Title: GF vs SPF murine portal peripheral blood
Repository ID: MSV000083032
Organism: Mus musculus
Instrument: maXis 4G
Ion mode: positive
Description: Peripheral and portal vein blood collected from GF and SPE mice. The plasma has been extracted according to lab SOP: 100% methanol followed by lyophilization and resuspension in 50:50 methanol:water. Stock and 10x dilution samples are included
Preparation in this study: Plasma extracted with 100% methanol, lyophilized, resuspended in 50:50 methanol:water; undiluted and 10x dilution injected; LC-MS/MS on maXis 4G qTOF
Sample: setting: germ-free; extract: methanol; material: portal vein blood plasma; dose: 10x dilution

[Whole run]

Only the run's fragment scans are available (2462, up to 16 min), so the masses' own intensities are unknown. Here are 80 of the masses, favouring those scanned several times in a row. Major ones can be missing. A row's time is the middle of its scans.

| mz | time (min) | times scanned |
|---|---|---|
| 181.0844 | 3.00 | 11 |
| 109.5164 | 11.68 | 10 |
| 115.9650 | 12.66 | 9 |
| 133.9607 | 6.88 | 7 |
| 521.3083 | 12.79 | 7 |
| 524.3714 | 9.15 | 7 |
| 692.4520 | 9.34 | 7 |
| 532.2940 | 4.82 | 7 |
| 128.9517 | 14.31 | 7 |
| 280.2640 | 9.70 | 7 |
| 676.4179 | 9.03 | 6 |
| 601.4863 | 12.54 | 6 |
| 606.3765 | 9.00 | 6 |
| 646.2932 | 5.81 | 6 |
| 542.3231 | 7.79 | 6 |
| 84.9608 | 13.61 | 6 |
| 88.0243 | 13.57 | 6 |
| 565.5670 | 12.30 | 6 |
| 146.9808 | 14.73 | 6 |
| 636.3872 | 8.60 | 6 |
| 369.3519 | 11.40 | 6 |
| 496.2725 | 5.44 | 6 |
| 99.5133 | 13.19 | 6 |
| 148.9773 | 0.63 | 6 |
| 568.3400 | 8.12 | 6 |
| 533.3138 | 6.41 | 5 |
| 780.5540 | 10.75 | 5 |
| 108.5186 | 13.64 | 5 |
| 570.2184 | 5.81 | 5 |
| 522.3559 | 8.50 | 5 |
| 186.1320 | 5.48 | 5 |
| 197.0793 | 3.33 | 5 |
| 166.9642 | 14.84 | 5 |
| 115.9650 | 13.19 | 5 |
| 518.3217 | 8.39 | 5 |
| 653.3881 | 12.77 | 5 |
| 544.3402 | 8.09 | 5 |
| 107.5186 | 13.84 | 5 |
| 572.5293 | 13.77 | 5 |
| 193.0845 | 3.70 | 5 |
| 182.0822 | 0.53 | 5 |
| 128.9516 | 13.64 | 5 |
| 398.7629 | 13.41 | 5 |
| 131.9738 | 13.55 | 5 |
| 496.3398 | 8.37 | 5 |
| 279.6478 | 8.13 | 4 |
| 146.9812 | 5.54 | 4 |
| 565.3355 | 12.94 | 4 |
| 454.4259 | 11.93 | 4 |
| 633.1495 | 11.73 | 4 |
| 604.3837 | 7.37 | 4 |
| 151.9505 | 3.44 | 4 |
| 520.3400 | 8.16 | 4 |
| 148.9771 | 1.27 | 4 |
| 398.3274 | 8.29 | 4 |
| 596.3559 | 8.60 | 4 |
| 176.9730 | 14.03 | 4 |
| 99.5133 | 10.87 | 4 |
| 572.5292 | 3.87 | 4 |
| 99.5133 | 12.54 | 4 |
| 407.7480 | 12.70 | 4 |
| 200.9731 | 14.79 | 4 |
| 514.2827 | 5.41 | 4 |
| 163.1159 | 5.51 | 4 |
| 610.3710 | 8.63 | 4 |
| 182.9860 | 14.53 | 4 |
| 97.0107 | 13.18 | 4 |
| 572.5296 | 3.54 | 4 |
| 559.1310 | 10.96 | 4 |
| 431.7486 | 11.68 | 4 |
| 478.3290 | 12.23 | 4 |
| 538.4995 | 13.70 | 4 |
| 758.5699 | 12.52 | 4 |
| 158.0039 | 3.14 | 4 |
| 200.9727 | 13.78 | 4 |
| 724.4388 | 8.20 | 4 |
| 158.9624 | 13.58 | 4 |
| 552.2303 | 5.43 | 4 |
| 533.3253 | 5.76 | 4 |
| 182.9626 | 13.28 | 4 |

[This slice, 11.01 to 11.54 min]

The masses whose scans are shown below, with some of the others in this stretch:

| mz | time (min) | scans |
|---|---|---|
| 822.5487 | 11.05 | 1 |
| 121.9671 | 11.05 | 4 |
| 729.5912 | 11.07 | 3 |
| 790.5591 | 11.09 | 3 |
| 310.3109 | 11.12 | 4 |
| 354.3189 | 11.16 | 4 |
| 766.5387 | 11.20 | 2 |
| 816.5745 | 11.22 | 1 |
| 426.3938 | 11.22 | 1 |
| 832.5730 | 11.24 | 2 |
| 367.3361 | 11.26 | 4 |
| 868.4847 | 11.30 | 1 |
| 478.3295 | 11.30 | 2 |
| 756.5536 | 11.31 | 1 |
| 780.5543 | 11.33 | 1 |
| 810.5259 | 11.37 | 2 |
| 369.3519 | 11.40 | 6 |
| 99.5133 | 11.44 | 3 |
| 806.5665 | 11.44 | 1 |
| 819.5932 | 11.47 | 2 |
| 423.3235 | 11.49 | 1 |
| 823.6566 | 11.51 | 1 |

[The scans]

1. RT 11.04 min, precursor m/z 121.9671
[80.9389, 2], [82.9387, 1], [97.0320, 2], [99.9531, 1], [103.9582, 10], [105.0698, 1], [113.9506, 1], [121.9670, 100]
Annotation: Reads as inorganic or metal-containing ion.

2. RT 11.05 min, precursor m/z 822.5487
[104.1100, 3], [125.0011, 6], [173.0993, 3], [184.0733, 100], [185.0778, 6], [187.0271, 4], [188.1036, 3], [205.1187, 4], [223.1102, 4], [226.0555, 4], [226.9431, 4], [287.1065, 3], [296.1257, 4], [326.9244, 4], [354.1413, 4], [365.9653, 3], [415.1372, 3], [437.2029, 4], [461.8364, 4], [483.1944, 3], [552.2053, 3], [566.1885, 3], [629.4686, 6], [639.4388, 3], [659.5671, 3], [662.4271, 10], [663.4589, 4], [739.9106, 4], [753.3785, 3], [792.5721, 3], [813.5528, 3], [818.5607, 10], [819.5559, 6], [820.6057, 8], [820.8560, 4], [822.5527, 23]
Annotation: Best ion formula, uncertain: C42H81NO12P+.

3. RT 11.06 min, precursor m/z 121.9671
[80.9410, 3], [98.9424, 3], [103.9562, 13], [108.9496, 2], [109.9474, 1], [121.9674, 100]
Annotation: Reads as inorganic or metal-containing ion. A better scan would help confirm this.

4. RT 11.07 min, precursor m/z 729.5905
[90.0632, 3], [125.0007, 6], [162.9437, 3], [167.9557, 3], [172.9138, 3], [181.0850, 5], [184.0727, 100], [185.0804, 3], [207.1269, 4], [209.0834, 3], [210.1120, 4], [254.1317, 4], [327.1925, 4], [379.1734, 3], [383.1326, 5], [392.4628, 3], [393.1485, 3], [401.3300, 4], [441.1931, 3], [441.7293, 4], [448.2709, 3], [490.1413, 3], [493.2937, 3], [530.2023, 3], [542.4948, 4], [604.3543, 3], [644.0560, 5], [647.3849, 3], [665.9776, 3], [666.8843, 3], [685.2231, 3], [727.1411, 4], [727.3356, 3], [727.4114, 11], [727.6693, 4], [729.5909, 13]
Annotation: sphingomyelin; SM 36:2;O2; C41H81N2O6P; [M+H]+.

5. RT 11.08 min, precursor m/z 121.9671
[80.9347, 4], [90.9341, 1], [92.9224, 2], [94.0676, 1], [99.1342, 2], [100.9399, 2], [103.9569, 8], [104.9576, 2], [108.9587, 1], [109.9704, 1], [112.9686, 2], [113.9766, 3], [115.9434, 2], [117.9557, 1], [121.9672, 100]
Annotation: Reads as inorganic or metal-containing ion. A better scan would help confirm this.

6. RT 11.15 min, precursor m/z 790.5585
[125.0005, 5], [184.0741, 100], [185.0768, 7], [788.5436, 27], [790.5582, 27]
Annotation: Ion C42H81NO10P+, likely [M+H]+ of C42H80NO10P; structure open.

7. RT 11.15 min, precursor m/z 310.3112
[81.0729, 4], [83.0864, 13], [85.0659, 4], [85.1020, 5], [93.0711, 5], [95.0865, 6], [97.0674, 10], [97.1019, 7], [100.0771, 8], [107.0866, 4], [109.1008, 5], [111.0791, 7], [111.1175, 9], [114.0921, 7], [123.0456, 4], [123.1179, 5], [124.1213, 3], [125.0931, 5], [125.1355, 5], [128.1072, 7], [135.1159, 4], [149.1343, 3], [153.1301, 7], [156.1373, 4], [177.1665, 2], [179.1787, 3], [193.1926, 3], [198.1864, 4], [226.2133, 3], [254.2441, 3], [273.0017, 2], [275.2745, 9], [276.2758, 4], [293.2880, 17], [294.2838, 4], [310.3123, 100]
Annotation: Precursor loses H2O + NH3 to 275.2745. Composition C20H40NO+; not identified further.

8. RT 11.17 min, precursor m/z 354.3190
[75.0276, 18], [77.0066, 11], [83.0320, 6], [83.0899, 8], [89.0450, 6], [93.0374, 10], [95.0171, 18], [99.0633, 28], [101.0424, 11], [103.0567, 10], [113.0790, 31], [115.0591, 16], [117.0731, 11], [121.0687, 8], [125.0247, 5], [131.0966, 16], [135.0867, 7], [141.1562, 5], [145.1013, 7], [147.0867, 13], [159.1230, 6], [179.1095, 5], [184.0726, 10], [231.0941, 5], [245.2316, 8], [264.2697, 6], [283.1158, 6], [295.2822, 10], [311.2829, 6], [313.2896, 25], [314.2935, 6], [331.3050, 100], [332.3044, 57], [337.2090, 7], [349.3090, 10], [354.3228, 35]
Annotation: Formula: undetermined. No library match.

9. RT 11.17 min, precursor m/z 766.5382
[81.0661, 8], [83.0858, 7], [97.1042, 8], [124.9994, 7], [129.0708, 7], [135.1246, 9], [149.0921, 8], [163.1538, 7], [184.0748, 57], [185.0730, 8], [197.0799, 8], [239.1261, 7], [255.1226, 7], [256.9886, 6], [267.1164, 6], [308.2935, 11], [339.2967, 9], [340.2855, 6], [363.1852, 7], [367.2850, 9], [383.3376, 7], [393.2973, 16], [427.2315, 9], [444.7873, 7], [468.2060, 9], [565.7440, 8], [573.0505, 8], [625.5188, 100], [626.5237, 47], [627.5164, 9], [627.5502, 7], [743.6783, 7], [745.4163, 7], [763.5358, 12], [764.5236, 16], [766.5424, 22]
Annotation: Precursor loses C2H8NO4P to 625.5188. Composition C43H77NO8P+; not identified further.

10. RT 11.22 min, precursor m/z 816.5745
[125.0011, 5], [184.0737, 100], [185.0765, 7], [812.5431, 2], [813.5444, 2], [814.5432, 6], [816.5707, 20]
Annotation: Best ion formula, uncertain: C44H83NO10P+.
Candidates for C44H82NO10P [M+H]+, with the chance of each: CCCCCCCCCCCCCCC=COC(COC(=O)CCCCCCC1C(=O)CC(O)C1C=CC(O)CCCCC)COP(=O)([O-])OCC[N+](C)(C)C (8%); CCCCCCCCCCCCCCC=COCC(COP(=O)([O-])OCC[N+](C)(C)C)OC(=O)CCCCCCC1C(O)CC(=O)C1C=CC(O)CCCCC (5%); other (87%)

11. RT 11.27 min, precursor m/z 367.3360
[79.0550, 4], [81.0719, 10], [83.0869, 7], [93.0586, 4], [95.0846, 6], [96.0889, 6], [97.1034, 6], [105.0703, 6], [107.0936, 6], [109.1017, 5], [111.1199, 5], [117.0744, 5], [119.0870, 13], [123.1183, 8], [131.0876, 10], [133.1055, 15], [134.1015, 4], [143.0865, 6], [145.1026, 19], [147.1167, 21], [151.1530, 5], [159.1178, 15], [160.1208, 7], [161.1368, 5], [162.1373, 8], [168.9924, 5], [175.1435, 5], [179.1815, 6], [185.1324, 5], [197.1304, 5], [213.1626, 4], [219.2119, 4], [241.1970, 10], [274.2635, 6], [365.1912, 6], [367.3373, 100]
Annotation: Composition C27H43+; not identified further.

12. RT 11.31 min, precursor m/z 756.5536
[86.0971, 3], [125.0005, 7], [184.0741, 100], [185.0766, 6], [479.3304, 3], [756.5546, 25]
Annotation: Fragments are those of a phosphatidylcholine. Mass fits PC 34:3, C42H78NO8P, as [M+H]+.

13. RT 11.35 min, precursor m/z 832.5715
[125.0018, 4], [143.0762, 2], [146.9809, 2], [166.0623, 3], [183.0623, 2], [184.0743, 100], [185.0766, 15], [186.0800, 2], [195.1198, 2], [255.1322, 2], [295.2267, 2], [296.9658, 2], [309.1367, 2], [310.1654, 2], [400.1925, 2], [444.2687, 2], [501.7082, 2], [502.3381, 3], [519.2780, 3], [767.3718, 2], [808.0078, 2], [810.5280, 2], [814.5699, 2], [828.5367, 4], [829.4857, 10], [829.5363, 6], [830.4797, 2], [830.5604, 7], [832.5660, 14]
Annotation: Ion C44H83NO11P+, likely [M+H]+ of C44H82NO11P; structure open. Class: Glycerophospholipids.
Candidates for C44H82NO11P [M+H]+, with the chance of each: p-isopgf2-pc, CCCCCCCCCCCCCCCC(=O)OCC(COP(=O)([O-])OCC[N+](C)(C)C)OC(=O)CCCC=CCC1C(O)CC(O)C1C=CC(O)CCCCC (20%); other (80%)

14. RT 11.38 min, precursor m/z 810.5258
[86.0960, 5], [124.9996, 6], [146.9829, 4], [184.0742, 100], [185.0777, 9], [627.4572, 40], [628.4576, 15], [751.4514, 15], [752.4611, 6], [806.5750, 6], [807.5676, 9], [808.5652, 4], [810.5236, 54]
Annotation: Best ion formula, uncertain: C42H78NNaO10P+. Class: Glycerophospholipids. Another ion of the same compound would help confirm this.

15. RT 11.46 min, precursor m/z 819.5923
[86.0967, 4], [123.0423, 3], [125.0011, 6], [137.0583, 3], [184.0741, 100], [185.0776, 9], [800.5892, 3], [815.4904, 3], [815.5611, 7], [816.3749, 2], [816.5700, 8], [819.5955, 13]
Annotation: Tentatively the lipid PC 36:2;O2 (C44H84NO10P, [M+H]+). The selected precursor is its M+1 isotope peak.

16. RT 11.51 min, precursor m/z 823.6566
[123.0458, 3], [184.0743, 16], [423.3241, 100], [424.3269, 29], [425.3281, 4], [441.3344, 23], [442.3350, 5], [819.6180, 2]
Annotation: Composition C54H88NaO4+; not identified further. Class: Steroids and steroid derivatives.

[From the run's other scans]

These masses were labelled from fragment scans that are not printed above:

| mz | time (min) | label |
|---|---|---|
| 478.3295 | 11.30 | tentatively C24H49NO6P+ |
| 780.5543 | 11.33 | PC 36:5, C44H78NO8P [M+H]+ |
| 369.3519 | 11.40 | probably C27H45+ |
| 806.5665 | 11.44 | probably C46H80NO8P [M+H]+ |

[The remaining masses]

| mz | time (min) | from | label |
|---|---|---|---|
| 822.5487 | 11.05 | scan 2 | tentatively C42H81NO12P+ |
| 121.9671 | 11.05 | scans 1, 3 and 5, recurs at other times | probably an inorganic or metal-containing ion (perhaps background, or a peak's tail) |
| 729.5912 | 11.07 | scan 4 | SM 36:2;O2, C41H81N2O6P [M+H]+ |
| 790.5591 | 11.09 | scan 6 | probably C42H80NO10P [M+H]+ |
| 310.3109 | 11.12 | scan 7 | probably C20H40NO+ |
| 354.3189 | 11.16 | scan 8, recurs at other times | no label (perhaps background, or a peak's tail) |
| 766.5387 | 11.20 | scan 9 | probably C43H77NO8P+ |
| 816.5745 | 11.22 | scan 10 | tentatively C44H83NO10P+ |
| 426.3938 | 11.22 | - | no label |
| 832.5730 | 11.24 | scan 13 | probably C44H82NO11P [M+H]+ |
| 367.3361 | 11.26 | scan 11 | probably C27H43+ |
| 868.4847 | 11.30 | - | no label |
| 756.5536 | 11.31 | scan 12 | PC 34:3, C42H78NO8P [M+H]+ |
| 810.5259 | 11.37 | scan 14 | tentatively C42H78NNaO10P+ |
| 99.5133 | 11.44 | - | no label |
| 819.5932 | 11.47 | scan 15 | perhaps an isotope peak of C44H85NO10P+ |
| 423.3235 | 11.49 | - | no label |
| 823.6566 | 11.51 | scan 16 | C54H88NaO4+ |